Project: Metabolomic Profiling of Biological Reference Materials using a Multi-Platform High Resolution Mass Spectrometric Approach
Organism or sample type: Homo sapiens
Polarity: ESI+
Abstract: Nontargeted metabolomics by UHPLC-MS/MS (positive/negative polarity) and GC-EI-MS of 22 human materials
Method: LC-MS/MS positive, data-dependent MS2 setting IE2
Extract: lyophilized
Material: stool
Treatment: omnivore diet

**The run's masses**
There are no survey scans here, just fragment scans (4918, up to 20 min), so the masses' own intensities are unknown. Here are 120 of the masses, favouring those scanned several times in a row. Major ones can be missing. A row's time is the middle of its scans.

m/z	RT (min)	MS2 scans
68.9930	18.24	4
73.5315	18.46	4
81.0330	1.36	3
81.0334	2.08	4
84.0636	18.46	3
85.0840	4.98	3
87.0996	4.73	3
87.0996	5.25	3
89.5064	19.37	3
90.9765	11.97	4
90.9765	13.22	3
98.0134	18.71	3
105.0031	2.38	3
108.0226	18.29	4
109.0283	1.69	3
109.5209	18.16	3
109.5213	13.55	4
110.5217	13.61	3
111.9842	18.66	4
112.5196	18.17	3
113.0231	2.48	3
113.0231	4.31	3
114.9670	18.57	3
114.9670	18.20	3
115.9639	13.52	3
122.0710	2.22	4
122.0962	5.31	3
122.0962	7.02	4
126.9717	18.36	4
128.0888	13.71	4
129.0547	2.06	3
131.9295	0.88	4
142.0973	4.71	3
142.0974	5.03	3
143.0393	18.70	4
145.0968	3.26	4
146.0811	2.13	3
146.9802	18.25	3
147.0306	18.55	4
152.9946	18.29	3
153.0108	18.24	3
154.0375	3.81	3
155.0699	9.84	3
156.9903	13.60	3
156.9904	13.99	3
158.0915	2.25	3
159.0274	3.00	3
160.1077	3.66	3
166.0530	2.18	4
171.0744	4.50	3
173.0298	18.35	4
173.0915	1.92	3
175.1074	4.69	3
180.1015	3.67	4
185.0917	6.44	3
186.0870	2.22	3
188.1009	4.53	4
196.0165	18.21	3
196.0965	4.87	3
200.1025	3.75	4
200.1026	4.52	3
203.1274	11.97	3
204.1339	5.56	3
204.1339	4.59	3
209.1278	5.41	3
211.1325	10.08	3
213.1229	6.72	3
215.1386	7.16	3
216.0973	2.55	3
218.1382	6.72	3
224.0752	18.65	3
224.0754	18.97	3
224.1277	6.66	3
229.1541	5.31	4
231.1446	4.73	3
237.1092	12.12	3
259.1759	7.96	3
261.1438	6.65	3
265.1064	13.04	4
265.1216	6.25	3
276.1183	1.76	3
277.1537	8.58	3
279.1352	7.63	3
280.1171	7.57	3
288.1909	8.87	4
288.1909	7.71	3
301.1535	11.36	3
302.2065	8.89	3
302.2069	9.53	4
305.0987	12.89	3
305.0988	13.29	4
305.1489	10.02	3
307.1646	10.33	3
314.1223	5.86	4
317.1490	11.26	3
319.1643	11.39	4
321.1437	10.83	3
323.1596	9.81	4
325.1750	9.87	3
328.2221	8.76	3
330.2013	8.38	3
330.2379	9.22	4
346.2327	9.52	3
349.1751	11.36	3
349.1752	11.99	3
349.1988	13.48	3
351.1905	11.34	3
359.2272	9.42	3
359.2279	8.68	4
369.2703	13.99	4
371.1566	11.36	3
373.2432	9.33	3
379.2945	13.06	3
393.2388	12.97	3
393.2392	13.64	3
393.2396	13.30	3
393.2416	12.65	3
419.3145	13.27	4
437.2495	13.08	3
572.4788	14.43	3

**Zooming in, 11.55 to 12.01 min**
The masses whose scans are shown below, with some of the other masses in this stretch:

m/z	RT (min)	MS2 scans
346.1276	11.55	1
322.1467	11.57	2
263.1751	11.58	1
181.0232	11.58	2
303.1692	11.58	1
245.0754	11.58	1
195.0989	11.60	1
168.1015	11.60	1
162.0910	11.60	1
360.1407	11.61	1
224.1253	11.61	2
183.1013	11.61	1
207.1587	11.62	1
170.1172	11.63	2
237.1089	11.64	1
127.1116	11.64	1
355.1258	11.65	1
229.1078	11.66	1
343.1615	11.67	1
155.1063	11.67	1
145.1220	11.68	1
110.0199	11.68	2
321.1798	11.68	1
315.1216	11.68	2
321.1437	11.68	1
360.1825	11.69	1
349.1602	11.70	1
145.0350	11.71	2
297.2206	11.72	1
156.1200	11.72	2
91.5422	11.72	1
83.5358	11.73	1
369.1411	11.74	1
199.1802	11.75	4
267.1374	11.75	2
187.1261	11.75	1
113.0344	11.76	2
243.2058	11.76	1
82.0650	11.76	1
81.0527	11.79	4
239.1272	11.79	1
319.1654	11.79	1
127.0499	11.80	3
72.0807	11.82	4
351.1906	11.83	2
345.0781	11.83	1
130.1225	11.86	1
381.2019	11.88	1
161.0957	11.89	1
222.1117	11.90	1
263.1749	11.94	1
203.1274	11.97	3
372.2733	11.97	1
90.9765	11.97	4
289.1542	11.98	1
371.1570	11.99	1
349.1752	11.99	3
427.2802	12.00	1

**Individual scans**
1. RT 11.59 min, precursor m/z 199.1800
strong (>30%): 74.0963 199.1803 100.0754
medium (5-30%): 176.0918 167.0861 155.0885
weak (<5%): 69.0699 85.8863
C11H23N2O+; most likely C11H22N2O as [M+H]+. No structure assigned. (p = 0.92).
Chance of each structure for C11H22N2O [M+H]+:
  3-cyclohexyl-1,1-diethylurea, CCN(CC)C(=O)NC1CCCCC1 0.20
  something else 0.80
Peaks:
  74.0963 C4H12N+
  100.0754 C5H10NO+
  199.1803 precursor

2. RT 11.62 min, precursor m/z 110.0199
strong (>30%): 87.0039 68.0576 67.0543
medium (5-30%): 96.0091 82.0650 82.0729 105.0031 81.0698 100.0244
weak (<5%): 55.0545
Reads as inorganic or metal-containing ion. A better scan would help confirm this. (p = 0.89)

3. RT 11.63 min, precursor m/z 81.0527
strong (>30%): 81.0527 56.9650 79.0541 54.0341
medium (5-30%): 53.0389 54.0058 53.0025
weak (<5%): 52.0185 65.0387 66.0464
No confident match or formula.

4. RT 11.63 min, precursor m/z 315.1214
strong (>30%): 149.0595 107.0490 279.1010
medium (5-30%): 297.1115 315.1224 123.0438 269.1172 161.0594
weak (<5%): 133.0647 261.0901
C18H19O5+; most likely C18H18O5 as [M+H]+. No structure assigned. (p = 0.99). Class: Furanoid lignans.
Chance of each structure for C18H18O5 [M+H]+:
  4-Hydroxyenterolactone, O=C1OCC(Cc2cccc(O)c2)C1Cc1ccc(O)c(O)c1 0.23
  4'-Hydroxyenterolactone, O=C1OCC(Cc2ccc(O)c(O)c2)C1Cc1cccc(O)c1 0.20
  5-Hydroxyenterolactone, O=C1OCC(Cc2cccc(O)c2)C1Cc1cc(O)cc(O)c1 0.06
  2'-Hydroxyenterolactone, O=C1OCC(Cc2cccc(O)c2O)C1Cc1cccc(O)c1 0.05
  something else 0.46
Peaks:
  107.0490 C7H7O+
  123.0438 C7H7O2+
  149.0595 C9H9O2+
  161.0594 C10H9O2+
  269.1172 C17H17O3+
  279.1010 C18H15O3+
  297.1115 C18H17O4+
  315.1224 precursor

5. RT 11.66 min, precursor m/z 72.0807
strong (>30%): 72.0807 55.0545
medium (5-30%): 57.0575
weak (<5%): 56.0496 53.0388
C4H10N+; most likely C4H9N as [M+H]+. No structure assigned. (p = 0.92).
Chance of each structure:
  Pyrrolidine, C1CCNC1 as [M+H]+ 0.38
  1-amino-2-methylpropan-2-ol, CC(C)(O)CN as [M+H-H2O]+ 0.05
  something else 0.57
Peaks:
  55.0545 C4H7+
  72.0807 precursor

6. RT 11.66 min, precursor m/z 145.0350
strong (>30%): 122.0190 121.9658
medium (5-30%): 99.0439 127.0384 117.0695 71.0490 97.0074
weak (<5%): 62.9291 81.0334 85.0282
Small ions: 99.0439 C5H7O2+, 71.0490 C4H7O+.

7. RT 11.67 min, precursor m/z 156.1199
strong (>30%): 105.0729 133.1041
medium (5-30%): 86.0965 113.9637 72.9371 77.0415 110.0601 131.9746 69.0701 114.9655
No annotation.

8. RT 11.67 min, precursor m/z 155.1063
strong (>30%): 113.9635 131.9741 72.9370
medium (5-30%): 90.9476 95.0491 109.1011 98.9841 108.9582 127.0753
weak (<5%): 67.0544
C9H15O2+; most likely C9H14O2 as [M+H]+. No structure assigned. Some main peaks are unassigned, so the spectrum may be mixed.

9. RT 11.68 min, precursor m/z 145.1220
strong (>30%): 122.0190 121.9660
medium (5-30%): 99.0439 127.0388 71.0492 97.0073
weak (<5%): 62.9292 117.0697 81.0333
C8H17O2+; most likely C8H16O2 as [M+H]+. No structure assigned. Some main peaks are unassigned, so the spectrum may be mixed.

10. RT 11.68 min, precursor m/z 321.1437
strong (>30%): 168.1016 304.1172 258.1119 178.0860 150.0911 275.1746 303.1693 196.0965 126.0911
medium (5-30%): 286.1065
Ion formula probably C16H21N2O5+. Another ion of the same compound would help confirm this. (p = 0.71).
Peaks:
  126.0911 C7H12NO+
  150.0911 C9H12NO+
  168.1016 C9H14NO2+
  178.0860 C10H12NO2+
  196.0965 C10H14NO3+
  258.1119 C15H16NO3+
  286.1065 C16H16NO4+
  304.1172 C16H18NO5+

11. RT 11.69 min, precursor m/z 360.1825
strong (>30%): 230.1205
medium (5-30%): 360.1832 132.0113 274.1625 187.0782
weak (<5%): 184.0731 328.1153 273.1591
Formula candidates: C17H30NO5S+, score 0.44.

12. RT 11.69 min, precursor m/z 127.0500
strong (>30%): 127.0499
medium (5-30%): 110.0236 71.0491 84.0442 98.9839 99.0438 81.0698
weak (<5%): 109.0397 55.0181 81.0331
Likely Thymine, Cc1cnc(O)nc1O (C5H6N2O2, [M+H]+). (p = 0.85).
Chance of each structure for C5H6N2O2 [M+H]+:
  Thymine, Cc1cnc(O)nc1O 0.85
  something else 0.15
Peaks:
  55.0181 C3H3O+
  71.0491 C4H7O+
  84.0442 C4H6NO+
  109.0397 C5H5N2O+
  110.0236 C5H4NO2+
  127.0499 precursor

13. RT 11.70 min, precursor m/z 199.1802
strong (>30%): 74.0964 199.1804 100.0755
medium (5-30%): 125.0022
C11H23N2O+; most likely C11H22N2O as [M+H]+. No structure assigned. (p = 0.94).
Chance of each structure for C11H22N2O [M+H]+:
  3-cyclohexyl-1,1-diethylurea, CCN(CC)C(=O)NC1CCCCC1 0.43
  something else 0.57
Peaks:
  74.0964 C4H12N+
  100.0755 C5H10NO+
  199.1804 precursor

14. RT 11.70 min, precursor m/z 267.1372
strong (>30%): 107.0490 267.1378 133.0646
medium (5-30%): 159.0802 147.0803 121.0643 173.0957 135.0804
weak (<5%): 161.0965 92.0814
The ion is C18H19O2+. (p = 1.00).
Peaks:
  107.0490 C7H7O+
  121.0643 C8H9O+
  133.0646 C9H9O+
  135.0804 C9H11O+
  147.0803 C10H11O+
  159.0802 C11H11O+
  173.0957 C12H13O+
  267.1378 precursor

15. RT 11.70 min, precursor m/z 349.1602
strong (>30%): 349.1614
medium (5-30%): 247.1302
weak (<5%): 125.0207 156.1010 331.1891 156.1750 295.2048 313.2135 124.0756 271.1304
Small ions: 124.0756 C7H10NO+.

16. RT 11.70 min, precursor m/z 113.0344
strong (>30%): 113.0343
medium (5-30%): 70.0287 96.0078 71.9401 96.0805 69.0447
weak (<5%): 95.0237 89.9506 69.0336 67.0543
[M+H]+ of C4H4N2O2; best candidate, uncertain: Uracil, O=c1cc[nH]c(=O)[nH]1. (p = 0.63).
Chance of each structure for C4H4N2O2 [M+H]+:
  Uracil, O=c1cc[nH]c(=O)[nH]1 0.63
  something else 0.37
Peaks:
  69.0447 C3H5N2+
  70.0287 C3H4NO+
  95.0237 C4H3N2O+
  96.0078 C4H2NO2+
  113.0343 precursor

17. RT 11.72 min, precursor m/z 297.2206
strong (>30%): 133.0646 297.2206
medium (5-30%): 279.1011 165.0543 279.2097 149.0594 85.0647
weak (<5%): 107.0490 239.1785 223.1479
Ion formula probably C21H29O+. (p = 0.84).
Peaks:
  85.0647 C5H9O+
  107.0490 C7H7O+
  133.0646 C9H9O+
  279.2097 C21H27+
  297.2206 precursor

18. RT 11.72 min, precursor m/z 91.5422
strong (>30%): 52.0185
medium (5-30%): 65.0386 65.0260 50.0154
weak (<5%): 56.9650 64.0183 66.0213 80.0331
No confident match or formula.

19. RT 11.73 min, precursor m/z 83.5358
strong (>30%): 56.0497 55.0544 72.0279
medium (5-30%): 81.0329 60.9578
No annotation.

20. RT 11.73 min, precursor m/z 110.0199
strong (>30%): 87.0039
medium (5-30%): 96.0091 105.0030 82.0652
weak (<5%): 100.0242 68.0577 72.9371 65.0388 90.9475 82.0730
Reads as inorganic or metal-containing ion. (p = 0.92)

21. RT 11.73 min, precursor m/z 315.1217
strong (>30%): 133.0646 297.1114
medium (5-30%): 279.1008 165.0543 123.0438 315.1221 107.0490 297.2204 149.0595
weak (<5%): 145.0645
C18H19O5+; most likely C18H18O5 as [M+H]+. No structure assigned. (p = 0.98).
Chance of each structure for C18H18O5 [M+H]+:
  5-Hydroxyenterolactone, O=C1OCC(Cc2cccc(O)c2)C1Cc1cc(O)cc(O)c1 0.26
  4'-Hydroxyenterolactone, O=C1OCC(Cc2ccc(O)c(O)c2)C1Cc1cccc(O)c1 0.10
  4-Hydroxyenterolactone, O=C1OCC(Cc2cccc(O)c2)C1Cc1ccc(O)c(O)c1 0.08
  6'-Hydroxyenterolactone, O=C1OCC(Cc2cc(O)ccc2O)C1Cc1cccc(O)c1 0.04
  6-Hydroxyenterolactone, O=C1OCC(Cc2cccc(O)c2)C1Cc1cc(O)ccc1O 0.04
  something else 0.48
Peaks:
  107.0490 C7H7O+
  123.0438 C7H7O2+
  133.0646 C9H9O+
  145.0645 C10H9O+
  149.0595 C9H9O2+
  165.0543 C9H9O3+
  279.1008 C18H15O3+
  297.1114 C18H17O4+
  315.1221 precursor

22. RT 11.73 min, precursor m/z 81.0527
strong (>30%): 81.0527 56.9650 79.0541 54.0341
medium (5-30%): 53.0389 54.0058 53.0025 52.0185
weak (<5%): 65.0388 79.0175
No annotation.

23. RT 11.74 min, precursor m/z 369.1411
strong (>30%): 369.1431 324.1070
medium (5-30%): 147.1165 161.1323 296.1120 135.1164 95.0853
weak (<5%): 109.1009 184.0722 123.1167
C18H22N2NaO5+; most likely C18H22N2O5 as [M+Na]+. No structure assigned. Another ion of the same compound would help confirm this. (p = 0.75).
Peaks:
  95.0853 C7H11+
  109.1009 C8H13+
  123.1167 C9H15+
  135.1164 C10H15+
  147.1165 C11H15+
  161.1323 C12H17+
  296.1120 C15H17N2NaO3+•
  324.1070 C16H17N2NaO4+•
  369.1431 precursor

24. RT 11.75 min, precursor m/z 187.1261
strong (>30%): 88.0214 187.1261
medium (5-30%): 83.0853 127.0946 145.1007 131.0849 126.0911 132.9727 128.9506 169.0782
Likely 3-cyclohexyl-1,1-dimethylthiourea, CN(C)C(=S)NC1CCCCC1 (C9H18N2S, [M+H]+). A better scan would help confirm this. (p = 0.71).
Chance of each structure for C9H18N2S [M+H]+:
  3-cyclohexyl-1,1-dimethylthiourea, CN(C)C(=S)NC1CCCCC1 0.71
  something else 0.29
Peaks:
  83.0853 C6H11+ (piece *C1CCCCC1)
  88.0214 C3H6NS+
  187.1261 precursor

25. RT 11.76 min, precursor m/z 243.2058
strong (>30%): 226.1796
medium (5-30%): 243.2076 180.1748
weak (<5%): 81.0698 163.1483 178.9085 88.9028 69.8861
C13H27N2O2+; most likely C13H26N2O2 as [M+H]+. No structure assigned. (p = 0.86).
Chance of each structure for C13H26N2O2 [M+H]+:
  tridecanediamide, NC(=O)CCCCCCCCCCCC(N)=O 0.39
  something else 0.61
Peaks:
  180.1748 C12H22N+
  226.1796 C13H24NO2+
  243.2076 precursor

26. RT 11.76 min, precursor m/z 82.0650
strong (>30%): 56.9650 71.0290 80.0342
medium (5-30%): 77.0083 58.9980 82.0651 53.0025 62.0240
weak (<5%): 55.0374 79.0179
The ion is C5H8N+. Another ion of the same compound would help confirm this. Some main peaks are unassigned, so the spectrum may be mixed.

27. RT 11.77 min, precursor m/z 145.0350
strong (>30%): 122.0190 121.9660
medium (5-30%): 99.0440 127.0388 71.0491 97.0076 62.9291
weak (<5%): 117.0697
Small ions: 99.0440 C5H7O2+, 71.0491 C4H7O+.

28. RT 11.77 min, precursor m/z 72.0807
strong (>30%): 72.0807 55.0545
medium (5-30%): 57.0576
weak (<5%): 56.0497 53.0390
C4H10N+; most likely C4H9N as [M+H]+. No structure assigned. (p = 0.92).
Chance of each structure:
  Pyrrolidine, C1CCNC1 as [M+H]+ 0.38
  1-amino-2-methylpropan-2-ol, CC(C)(O)CN as [M+H-H2O]+ 0.05
  something else 0.57
Peaks:
  55.0545 C4H7+
  72.0807 precursor

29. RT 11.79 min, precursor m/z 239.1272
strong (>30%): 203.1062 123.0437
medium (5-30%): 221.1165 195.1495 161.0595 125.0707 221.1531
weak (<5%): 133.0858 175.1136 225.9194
C13H19O4+; most likely C13H18O4 as [M+H]+. No structure assigned. (p = 0.91).
Chance of each structure for C13H18O4 [M+H]+:
  7-(3,5-dihydroxyphenyl)heptanoic acid, O=C(O)CCCCCCc1cc(O)cc(O)c1 (in silico) 0.19
  something else 0.81
Peaks:
  123.0437 C7H7O2+
  161.0595 C10H9O2+
  203.1062 C13H15O2+
  221.1165 C13H17O3+

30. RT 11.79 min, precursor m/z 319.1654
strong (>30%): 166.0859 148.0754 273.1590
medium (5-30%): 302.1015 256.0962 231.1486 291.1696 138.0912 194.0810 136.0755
C17H23N2O4+; most likely C17H22N2O4 as [M+H]+. No structure assigned. (p = 0.90).
Peaks:
  136.0755 C8H10NO+
  138.0912 C8H12NO+
  148.0754 C9H10NO+
  166.0859 C9H12NO2+
  194.0810 C10H12NO3+
  231.1486 C14H19N2O+
  256.0962 C15H14NO3+
  273.1590 C16H21N2O2+
  291.1696 C16H23N2O3+

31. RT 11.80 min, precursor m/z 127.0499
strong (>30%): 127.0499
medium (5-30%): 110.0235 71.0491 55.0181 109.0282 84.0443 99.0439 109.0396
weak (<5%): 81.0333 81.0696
Likely Thymine, Cc1cnc(O)nc1O (C5H6N2O2, [M+H]+). (p = 0.87). Class: Diazines.
Chance of each structure for C5H6N2O2 [M+H]+:
  Thymine, Cc1cnc(O)nc1O 0.87
  something else 0.13
Peaks:
  55.0181 C3H3O+
  71.0491 C4H7O+
  84.0443 C4H6NO+
  109.0396 C5H5N2O+
  110.0235 C5H4NO2+
  127.0499 precursor

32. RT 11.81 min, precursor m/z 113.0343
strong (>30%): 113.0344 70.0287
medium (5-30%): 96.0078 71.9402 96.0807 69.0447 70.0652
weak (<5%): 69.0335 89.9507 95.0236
[M+H]+ of C4H4N2O2; best candidate, uncertain: Uracil, O=c1cc[nH]c(=O)[nH]1. (p = 0.63).
Chance of each structure for C4H4N2O2 [M+H]+:
  Uracil, O=c1cc[nH]c(=O)[nH]1 0.63
  something else 0.37
Peaks:
  69.0447 C3H5N2+
  70.0287 C3H4NO+
  95.0236 C4H3N2O+
  96.0078 C4H2NO2+
  113.0344 precursor

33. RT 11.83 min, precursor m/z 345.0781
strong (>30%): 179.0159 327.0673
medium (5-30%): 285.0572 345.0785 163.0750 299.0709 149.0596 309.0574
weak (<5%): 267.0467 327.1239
Ion formula probably C18H17O5S+. (p = 0.79).
Peaks:
  149.0596 C9H9O2+
  163.0750 C10H11O2+
  179.0159 C9H7O2S+
  267.0467 C16H11O2S+
  285.0572 C16H13O3S+
  309.0574 C18H13O3S+
  327.0673 C18H15O4S+
  345.0785 precursor

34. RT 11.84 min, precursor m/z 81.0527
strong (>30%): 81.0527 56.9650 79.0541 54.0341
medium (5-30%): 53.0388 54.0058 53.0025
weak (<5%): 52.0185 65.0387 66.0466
No annotation.

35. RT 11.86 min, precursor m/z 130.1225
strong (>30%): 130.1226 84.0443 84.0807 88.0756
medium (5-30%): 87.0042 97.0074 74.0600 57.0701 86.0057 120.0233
Ion formula probably C7H16NO+.

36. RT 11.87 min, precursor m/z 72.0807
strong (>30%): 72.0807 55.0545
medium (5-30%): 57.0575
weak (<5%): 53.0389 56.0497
C4H10N+; most likely C4H9N as [M+H]+. No structure assigned. (p = 0.92).
Chance of each structure:
  Pyrrolidine, C1CCNC1 as [M+H]+ 0.38
  1-amino-2-methylpropan-2-ol, CC(C)(O)CN as [M+H-H2O]+ 0.05
  something else 0.57
Peaks:
  55.0545 C4H7+
  72.0807 precursor

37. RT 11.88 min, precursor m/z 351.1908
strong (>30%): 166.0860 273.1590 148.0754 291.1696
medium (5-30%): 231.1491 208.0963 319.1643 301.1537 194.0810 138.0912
Ion formula probably C18H27N2O5+. (p = 0.64).
Peaks:
  138.0912 C8H12NO+
  148.0754 C9H10NO+
  166.0860 C9H12NO2+
  194.0810 C10H12NO3+
  208.0963 C11H14NO3+
  231.1491 C14H19N2O+
  273.1590 C16H21N2O2+
  291.1696 C16H23N2O3+
  301.1537 C17H21N2O3+
  319.1643 C17H23N2O4+

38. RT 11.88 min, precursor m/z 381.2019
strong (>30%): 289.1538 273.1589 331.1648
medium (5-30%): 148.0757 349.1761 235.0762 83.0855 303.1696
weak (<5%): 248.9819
Small ions: 83.0855 C6H11+. Formula candidates: C19H29N2O6+, score 0.27.

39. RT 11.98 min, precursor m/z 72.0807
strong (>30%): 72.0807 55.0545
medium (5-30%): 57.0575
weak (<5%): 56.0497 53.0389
C4H10N+; most likely C4H9N as [M+H]+. No structure assigned. (p = 0.92).
Chance of each structure:
  Pyrrolidine, C1CCNC1 as [M+H]+ 0.38
  1-amino-2-methylpropan-2-ol, CC(C)(O)CN as [M+H-H2O]+ 0.05
  something else 0.57
Peaks:
  55.0545 C4H7+
  56.0497 C3H6N+
  72.0807 precursor

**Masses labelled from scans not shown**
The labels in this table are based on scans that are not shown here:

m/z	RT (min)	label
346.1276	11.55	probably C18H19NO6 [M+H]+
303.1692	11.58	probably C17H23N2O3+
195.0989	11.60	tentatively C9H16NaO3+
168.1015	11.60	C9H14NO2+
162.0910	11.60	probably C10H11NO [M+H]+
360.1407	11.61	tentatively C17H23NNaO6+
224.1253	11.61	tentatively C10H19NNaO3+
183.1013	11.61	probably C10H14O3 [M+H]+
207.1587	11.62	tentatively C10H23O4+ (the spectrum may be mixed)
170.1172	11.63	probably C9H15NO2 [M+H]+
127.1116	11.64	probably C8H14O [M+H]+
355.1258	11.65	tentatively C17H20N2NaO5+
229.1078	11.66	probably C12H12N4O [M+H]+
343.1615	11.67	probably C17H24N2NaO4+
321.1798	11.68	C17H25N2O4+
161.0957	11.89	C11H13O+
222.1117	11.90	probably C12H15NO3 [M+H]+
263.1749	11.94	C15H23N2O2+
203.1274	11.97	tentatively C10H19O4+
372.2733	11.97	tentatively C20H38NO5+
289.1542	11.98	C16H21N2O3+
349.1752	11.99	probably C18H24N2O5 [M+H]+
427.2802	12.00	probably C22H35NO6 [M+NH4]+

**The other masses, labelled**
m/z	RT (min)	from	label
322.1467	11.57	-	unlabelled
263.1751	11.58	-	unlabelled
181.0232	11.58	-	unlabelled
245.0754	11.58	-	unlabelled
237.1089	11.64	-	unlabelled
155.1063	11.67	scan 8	probably C9H14O2 [M+H]+ (the spectrum may be mixed)
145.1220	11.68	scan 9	probably C8H16O2 [M+H]+ (the spectrum may be mixed)
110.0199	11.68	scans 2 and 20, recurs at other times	probably an inorganic or metal-containing ion (perhaps background, or a peak's tail)
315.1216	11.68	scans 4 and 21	probably C18H18O5 [M+H]+
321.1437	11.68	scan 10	tentatively C16H21N2O5+
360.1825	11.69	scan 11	unlabelled
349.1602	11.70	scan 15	unlabelled
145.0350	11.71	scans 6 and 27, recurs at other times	unlabelled (perhaps background, or a peak's tail)
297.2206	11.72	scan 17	tentatively C21H29O+
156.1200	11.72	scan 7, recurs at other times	unlabelled (perhaps background, or a peak's tail)
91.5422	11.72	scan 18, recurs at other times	unlabelled (perhaps background, or a peak's tail)
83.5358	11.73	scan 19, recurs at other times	unlabelled (perhaps background, or a peak's tail)
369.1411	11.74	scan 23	probably C18H22N2O5 [M+Na]+
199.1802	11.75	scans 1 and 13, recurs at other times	probably C11H22N2O [M+H]+ (perhaps background, or a peak's tail)
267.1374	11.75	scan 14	C18H19O2+
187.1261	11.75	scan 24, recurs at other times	likely 3-cyclohexyl-1,1-dimethylthiourea, C9H18N2S [M+H]+ (perhaps background, or a peak's tail)
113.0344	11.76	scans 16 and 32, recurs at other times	tentatively Uracil, C4H4N2O2 [M+H]+ (perhaps background, or a peak's tail)
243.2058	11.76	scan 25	probably C13H26N2O2 [M+H]+
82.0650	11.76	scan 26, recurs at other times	probably C5H8N+ (the spectrum may be mixed) (perhaps background, or a peak's tail)
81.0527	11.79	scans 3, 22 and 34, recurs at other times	unlabelled (perhaps background, or a peak's tail)
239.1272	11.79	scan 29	probably C13H18O4 [M+H]+
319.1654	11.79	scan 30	probably C17H22N2O4 [M+H]+
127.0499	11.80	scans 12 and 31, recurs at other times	likely Thymine, C5H6N2O2 [M+H]+ (perhaps background, or a peak's tail)
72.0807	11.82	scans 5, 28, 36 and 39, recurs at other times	probably C4H9N [M+H]+ (perhaps background, or a peak's tail)
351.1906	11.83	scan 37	tentatively C18H27N2O5+
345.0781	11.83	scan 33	tentatively C18H17O5S+
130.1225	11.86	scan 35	tentatively C7H16NO+
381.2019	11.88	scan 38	unlabelled
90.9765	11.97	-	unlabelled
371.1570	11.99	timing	probably [M+Na]+ of the molecule that gives 349.1752 (C18H24N2O5)

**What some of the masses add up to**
- At 11.99 min, 2 masses probably come from one molecule, C18H24N2O5: 349.1752 [M+H]+ and 371.1570 [M+Na]+.